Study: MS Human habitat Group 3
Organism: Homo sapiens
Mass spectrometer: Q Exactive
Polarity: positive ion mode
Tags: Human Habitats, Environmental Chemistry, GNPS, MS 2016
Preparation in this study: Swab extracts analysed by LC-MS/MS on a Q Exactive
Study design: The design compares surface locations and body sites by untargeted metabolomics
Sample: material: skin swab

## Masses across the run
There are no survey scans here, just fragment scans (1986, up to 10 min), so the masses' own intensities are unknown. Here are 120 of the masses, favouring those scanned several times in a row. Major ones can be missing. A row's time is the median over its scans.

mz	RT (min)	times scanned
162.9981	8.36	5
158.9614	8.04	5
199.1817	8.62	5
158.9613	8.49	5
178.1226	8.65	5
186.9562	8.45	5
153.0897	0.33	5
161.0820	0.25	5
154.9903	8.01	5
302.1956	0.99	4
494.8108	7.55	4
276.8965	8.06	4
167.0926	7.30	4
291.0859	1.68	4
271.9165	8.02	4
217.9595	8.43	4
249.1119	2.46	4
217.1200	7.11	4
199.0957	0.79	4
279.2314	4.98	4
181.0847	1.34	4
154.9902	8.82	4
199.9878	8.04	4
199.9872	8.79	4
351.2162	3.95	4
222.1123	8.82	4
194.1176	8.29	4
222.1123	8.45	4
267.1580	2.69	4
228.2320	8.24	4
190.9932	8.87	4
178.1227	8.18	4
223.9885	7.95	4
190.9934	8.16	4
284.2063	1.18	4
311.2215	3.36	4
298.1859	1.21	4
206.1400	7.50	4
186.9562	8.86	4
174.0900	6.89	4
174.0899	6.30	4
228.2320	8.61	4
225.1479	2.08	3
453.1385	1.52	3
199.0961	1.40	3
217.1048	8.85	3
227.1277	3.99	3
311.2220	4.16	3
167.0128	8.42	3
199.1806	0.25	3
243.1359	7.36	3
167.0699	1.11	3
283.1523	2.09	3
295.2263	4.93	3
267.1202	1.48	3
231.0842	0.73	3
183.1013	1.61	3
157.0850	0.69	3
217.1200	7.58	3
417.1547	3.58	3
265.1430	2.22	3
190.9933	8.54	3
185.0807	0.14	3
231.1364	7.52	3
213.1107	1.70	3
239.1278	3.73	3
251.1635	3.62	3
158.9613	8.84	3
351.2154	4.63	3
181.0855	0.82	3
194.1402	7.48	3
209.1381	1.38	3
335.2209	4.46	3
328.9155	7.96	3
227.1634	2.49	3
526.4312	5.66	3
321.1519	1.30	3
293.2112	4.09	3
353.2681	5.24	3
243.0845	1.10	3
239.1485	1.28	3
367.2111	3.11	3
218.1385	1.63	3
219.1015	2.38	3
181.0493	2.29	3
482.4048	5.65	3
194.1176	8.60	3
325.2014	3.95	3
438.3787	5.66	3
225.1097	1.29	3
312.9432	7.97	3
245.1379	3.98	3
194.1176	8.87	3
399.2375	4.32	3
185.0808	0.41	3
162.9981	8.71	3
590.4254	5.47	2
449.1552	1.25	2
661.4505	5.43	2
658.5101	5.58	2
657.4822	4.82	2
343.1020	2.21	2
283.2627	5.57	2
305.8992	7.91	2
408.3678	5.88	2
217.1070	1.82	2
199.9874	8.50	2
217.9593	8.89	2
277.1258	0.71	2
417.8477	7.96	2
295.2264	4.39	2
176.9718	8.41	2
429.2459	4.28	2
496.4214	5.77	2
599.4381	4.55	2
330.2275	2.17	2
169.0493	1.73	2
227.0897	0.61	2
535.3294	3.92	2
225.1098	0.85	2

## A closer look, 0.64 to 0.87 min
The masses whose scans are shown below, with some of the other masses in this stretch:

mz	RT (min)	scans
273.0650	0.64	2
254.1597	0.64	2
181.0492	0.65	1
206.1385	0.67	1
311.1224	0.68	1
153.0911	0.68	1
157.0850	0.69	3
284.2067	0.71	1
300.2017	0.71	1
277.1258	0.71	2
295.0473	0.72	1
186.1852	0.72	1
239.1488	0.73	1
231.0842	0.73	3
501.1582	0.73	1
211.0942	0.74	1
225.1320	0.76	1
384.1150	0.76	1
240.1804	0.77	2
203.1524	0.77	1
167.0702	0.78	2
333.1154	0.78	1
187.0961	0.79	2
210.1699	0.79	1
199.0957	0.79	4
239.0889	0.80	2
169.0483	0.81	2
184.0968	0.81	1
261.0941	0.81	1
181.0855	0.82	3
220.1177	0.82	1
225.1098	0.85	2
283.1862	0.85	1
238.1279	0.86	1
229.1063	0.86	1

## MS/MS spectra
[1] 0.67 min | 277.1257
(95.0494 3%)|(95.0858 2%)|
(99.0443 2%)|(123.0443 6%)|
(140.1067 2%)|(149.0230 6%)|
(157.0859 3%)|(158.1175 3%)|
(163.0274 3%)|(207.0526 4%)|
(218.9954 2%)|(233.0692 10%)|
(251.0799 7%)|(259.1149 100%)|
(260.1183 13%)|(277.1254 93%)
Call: Ion C10H22NaO7+, likely [M+Na]+ of C10H22O7; structure open. Confidence 0.74.
Fragment ions:
- 277.1254 C10H22NaO7+ (precursor)
- 259.1149 C10H20NaO6+ loss of H2O
- 123.0443 C7H7O2+
Ranked candidates for C10H22O7 [M+Na]+:
- Dipentaerythritol, OCC(CO)(CO)COCC(CO)(CO)CO 10%
- not listed 90%

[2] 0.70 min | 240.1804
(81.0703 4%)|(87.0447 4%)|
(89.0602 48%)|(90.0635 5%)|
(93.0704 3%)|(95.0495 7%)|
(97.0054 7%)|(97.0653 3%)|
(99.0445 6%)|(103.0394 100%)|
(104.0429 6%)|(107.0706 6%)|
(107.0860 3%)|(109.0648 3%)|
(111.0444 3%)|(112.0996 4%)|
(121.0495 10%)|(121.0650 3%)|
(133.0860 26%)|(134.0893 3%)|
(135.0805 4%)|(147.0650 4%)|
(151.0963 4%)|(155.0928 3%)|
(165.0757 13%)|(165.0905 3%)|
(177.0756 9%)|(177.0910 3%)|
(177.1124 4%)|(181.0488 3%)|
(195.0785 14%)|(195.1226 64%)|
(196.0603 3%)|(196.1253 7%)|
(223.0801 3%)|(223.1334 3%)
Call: [M+NH4]+ of C10H22O5, probably 3,6,9,12-Tetraoxatetradecan-1-ol, CCOCCOCCOCCOCCO. Confidence 0.72. Likely class: Organooxygen compounds. This scan alone may not settle the call.
Fragment ions:
- 195.1226 C8H19O5+ loss of C2H7N
- 177.1124 C8H17O4+
- 121.0495 C4H9O4+
- 107.0706 C4H11O3+
- 103.0394 C4H7O3+
- 99.0445 C5H7O2+
- 95.0495 C6H7O+
- 89.0602 C4H9O2+
- 81.0703 C6H9+
Ranked candidates for C10H22O5 [M+NH4]+:
- 3,6,9,12-Tetraoxatetradecan-1-ol, CCOCCOCCOCCOCCO 72%
- not listed 28%

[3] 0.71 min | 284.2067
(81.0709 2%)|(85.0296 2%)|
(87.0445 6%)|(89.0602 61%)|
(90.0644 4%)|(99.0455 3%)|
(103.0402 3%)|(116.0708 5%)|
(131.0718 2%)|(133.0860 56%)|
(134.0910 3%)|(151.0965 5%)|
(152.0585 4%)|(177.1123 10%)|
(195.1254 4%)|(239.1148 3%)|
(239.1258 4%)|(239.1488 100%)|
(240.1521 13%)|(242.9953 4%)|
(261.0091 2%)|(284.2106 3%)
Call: [M+NH4]+ of C12H26O6; best candidate, uncertain: 3,6,9,12,15-Pentaoxaheptadecan-1-ol, CCOCCOCCOCCOCCOCCO. Confidence 0.54.
Fragment ions:
- 239.1488 C10H23O6+ loss of C2H7N
- 151.0965 C6H15O4+
- 89.0602 C4H9O2+
- 87.0445 C4H7O2+
Ranked candidates for C12H26O6 [M+NH4]+:
- 3,6,9,12,15-Pentaoxaheptadecan-1-ol, CCOCCOCCOCCOCCOCCO 54%
- not listed 46%

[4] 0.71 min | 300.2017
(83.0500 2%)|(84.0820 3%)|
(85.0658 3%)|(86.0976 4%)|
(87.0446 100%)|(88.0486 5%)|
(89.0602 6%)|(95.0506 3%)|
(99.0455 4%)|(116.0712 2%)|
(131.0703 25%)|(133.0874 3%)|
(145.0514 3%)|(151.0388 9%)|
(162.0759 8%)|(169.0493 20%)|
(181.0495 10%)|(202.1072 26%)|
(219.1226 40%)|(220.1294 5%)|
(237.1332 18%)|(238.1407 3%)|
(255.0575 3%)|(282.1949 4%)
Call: Best ion formula, uncertain: C12H30NO7+. This spectrum alone may not be enough to confirm it. Confidence 0.76.
Fragment ions:
- 237.1332 C10H21O6+
- 219.1226 C10H19O5+
- 202.1072 C9H16NO4+
- 162.0759 C6H12NO4+
- 131.0703 C6H11O3+
- 89.0602 C4H9O2+
- 87.0446 C4H7O2+

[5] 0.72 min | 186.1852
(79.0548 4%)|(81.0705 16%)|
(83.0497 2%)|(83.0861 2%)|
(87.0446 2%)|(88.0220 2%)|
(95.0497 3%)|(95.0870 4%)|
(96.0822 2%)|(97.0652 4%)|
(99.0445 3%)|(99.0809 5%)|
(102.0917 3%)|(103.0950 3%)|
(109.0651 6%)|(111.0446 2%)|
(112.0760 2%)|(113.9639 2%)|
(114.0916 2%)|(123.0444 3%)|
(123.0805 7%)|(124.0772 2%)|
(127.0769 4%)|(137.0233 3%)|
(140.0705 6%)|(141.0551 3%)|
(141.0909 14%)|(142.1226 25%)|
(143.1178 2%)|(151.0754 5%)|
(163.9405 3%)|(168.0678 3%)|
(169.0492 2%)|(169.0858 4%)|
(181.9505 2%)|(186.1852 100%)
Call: Composition C11H24NO+; not identified further. This scan alone may not settle the call.

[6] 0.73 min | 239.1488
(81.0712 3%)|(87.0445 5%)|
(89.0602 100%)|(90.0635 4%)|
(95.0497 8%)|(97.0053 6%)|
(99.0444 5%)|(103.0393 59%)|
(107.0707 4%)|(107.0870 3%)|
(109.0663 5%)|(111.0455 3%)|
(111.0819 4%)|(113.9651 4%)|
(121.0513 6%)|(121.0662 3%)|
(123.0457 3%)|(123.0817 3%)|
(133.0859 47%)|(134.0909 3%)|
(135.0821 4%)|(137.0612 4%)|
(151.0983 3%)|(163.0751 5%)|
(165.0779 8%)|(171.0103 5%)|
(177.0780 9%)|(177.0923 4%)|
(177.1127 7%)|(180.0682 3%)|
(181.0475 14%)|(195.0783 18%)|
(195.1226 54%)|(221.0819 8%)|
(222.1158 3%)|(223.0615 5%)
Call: Composition C10H23O6+; not identified further. May be an in-source fragment. Confidence 0.97.
Fragment ions:
- 195.1226 C8H19O5+ loss of C2H4O
- 177.1127 C8H17O4+ loss of C2H6O2
- 107.0707 C4H11O3+
- 103.0393 C4H7O3+
- 99.0444 C5H7O2+
- 95.0497 C6H7O+
- 89.0602 C4H9O2+
- 87.0445 C4H7O2+

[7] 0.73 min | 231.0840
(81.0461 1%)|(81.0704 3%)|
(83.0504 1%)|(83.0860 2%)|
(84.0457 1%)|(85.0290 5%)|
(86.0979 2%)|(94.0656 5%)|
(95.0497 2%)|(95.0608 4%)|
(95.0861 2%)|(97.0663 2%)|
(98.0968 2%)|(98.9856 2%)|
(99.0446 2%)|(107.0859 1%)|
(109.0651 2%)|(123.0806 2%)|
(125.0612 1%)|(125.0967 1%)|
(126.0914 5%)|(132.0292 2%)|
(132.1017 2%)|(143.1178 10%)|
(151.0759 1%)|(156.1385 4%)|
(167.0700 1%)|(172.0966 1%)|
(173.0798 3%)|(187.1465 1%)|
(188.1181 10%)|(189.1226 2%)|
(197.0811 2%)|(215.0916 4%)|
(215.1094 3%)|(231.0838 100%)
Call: By mass alone: 126.0914 C7H12NO+, 107.0859 C8H11+, 95.0608 C5H7N2+, 95.0497 C6H7O+, 94.0656 C6H8N+, 81.0704 C6H9+. No confident formula. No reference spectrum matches.

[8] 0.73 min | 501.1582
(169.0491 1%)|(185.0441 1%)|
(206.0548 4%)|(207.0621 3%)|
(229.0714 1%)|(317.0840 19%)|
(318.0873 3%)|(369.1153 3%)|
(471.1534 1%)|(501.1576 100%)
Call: Tentatively COc1cc(OC)c(OC2OC(COC3OCC(O)(CO)C3O)C(O)C(O)C2O)c(OC)c1 or a related isomer (C20H30O13, [M+Na]+). Confidence 0.51.
Fragment ions:
- 501.1576 C20H30NaO13+ (precursor)
- 369.1153 C15H22NaO9+
- 317.0840 C11H18NaO9+
- 229.0714 C10H13O6+
- 207.0621 C9H12NaO4+
- 206.0548 C9H11NaO4+•

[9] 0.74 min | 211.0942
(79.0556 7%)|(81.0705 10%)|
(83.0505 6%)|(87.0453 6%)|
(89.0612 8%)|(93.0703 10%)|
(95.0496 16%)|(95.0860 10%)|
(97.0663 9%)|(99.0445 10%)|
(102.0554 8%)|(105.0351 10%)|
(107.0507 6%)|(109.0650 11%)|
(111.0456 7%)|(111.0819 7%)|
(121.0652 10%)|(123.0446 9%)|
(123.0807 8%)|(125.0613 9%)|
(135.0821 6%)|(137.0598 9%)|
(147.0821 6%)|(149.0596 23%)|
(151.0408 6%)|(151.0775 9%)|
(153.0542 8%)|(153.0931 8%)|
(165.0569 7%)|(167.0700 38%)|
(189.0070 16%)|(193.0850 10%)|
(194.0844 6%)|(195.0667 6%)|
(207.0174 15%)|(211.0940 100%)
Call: Best ion formula, uncertain: C9H16NaO4+. This scan alone may not settle the call.

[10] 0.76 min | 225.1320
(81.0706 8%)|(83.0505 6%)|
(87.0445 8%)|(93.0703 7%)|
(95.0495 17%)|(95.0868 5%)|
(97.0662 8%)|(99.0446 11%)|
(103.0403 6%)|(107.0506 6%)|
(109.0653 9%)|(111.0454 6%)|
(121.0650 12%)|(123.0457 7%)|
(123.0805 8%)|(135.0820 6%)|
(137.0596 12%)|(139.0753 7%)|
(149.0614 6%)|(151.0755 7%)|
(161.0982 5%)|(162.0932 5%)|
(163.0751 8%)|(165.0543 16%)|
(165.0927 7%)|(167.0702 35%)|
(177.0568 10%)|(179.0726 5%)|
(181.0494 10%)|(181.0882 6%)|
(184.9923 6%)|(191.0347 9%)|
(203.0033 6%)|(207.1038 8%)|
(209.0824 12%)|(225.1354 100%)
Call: By mass alone: 123.0805 C8H11O+, 121.0650 C8H9O+, 109.0653 C7H9O+, 95.0495 C6H7O+, 93.0703 C7H9+, 81.0706 C6H9+. No confident formula. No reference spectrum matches.

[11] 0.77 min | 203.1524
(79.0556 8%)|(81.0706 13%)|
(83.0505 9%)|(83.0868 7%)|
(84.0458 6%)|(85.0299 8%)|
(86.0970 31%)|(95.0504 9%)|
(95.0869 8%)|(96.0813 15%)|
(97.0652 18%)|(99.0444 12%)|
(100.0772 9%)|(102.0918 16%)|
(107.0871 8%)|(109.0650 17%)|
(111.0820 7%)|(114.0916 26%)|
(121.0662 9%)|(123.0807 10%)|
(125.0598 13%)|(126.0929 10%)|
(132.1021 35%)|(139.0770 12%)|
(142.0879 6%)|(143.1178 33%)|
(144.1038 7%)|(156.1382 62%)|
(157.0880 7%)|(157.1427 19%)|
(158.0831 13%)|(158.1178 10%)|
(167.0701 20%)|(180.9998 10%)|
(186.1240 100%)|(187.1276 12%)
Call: By mass alone: 158.1178 C8H16NO2+, 132.1021 C6H14NO2+, 114.0916 C6H12NO+, 102.0918 C5H12NO+, 96.0813 C6H10N+, 86.0970 C5H12N+, 81.0706 C6H9+. Commonly read as 86.0970 (leucine or isoleucine immonium), though other structures fit. No confident formula. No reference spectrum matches.

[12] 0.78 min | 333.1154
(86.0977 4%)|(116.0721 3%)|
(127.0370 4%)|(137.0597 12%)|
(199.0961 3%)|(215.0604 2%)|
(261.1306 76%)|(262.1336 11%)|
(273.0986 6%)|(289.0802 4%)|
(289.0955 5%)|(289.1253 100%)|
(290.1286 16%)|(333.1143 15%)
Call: [M+Na]+ of C12H22O9; best candidate, uncertain: O=C(O)C(=O)OCCOCCOCCOCCOCCO. Confidence 0.63.
Fragment ions:
- 333.1143 C12H22NaO9+ (precursor)
- 289.1253 C11H22NaO7+ loss of CO2
- 261.1306 C10H22NaO6+ loss of C2O3
- 137.0597 C8H9O2+
Ranked candidates for C12H22O9 [M+Na]+:
- O=C(O)C(=O)OCCOCCOCCOCCOCCO 63%
- not listed 37%

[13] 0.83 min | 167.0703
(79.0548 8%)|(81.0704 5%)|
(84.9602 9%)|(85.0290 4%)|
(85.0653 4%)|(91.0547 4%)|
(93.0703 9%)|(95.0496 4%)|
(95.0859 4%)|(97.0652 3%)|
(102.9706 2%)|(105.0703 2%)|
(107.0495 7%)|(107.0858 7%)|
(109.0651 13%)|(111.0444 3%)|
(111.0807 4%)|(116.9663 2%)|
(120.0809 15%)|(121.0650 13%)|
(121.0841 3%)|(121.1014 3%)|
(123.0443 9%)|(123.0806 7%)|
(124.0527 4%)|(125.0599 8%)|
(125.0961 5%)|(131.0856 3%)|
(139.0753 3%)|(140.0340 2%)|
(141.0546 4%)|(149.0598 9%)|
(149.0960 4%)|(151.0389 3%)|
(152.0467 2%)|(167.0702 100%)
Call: Losses from the precursor: H2O to 149.0598, C2H2O to 125.0599, CH2O2 to 121.0650, C2H2O3 to 93.0703. By mass alone: 141.0546 C7H9O3+, 125.0599 C7H9O2+, 123.0806 C8H11O+, 123.0443 C7H7O2+, 121.0650 C8H9O+, 111.0807 C7H11O+, 111.0444 C6H7O2+, 109.0651 C7H9O+, 107.0858 C8H11+, 107.0495 C7H7O+, 105.0703 C8H9+, 97.0652 C6H9O+, 95.0859 C7H11+, 95.0496 C6H7O+, 93.0703 C7H9+, 91.0547 C7H7+, 85.0653 C5H9O+, 85.0290 C4H5O2+, 81.0704 C6H9+, 79.0548 C6H7+. Commonly read as 91.0547 (benzyl or tropylium), though other structures fit. No confident formula. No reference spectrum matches.

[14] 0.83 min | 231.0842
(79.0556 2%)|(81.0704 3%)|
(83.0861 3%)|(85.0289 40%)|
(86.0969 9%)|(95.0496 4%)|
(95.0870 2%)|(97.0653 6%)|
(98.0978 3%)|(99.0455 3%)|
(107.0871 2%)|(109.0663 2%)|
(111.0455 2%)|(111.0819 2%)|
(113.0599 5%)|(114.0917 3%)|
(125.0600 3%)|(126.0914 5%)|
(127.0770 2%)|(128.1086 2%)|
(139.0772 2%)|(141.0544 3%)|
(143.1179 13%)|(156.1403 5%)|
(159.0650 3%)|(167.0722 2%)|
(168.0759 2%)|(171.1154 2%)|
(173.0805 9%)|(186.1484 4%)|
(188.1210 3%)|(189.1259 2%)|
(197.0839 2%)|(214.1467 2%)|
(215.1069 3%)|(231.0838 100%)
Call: By mass alone: 126.0914 C7H12NO+, 95.0496 C6H7O+, 81.0704 C6H9+. No confident formula. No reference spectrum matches.

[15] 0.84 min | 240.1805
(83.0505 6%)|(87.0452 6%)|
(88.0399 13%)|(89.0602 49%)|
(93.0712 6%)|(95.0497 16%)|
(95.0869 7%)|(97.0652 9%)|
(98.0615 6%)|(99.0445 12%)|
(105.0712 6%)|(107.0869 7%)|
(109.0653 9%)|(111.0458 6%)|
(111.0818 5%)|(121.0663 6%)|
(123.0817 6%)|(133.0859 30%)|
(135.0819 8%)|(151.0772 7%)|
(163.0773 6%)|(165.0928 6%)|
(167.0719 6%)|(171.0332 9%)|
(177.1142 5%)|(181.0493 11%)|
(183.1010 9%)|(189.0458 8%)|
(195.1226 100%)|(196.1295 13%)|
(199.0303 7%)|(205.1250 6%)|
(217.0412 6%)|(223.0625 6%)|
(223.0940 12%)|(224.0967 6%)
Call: [M+NH4]+ of C10H22O5, probably 3,6,9,12-Tetraoxatetradecan-1-ol, CCOCCOCCOCCOCCO. This scan alone may not settle the call. Confidence 0.72.
Fragment ions:
- 195.1226 C8H19O5+ loss of C2H7N
- 109.0653 C7H9O+
- 99.0445 C5H7O2+
- 97.0652 C6H9O+
- 95.0497 C6H7O+
- 89.0602 C4H9O2+
Ranked candidates for C10H22O5 [M+NH4]+:
- 3,6,9,12-Tetraoxatetradecan-1-ol, CCOCCOCCOCCOCCO 72%
- not listed 28%

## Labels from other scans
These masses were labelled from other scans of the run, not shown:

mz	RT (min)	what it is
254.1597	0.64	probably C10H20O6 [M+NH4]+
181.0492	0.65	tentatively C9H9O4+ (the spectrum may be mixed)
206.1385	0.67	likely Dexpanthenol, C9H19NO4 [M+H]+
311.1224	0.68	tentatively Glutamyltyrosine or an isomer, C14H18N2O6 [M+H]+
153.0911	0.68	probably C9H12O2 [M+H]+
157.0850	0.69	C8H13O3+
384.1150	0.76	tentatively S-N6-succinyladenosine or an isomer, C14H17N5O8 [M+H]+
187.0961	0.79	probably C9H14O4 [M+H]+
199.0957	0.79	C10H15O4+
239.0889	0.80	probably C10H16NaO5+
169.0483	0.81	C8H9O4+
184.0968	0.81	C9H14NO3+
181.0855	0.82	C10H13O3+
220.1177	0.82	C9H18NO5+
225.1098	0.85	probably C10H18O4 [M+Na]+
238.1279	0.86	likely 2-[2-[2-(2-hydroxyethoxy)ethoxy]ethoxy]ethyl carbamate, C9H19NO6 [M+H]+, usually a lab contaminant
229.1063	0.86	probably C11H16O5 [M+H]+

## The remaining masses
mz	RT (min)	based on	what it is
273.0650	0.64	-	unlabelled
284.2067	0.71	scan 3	tentatively 3,6,9,12,15-Pentaoxaheptadecan-1-ol, C12H26O6 [M+NH4]+, usually a lab contaminant
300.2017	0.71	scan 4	tentatively C12H30NO7+
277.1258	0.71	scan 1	probably C10H22O7 [M+Na]+
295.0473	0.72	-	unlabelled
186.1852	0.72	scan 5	probably C11H24NO+
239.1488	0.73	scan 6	C10H23O6+
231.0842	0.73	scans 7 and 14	unlabelled
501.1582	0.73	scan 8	tentatively COc1cc(OC)c(OC2OC(COC3OCC(O)(CO)C3O)C(O)C(O)C2O)c(OC)c1 or an isomer, C20H30O13 [M+Na]+
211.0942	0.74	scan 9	tentatively C9H16NaO4+
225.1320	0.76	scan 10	unlabelled
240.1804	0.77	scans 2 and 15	likely 3,6,9,12-Tetraoxatetradecan-1-ol, C10H22O5 [M+NH4]+, usually a lab contaminant
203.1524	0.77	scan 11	unlabelled
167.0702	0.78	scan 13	unlabelled
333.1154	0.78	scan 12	tentatively O=C(O)C(=O)OCCOCCOCCOCCOCCO, C12H22O9 [M+Na]+, usually a lab contaminant
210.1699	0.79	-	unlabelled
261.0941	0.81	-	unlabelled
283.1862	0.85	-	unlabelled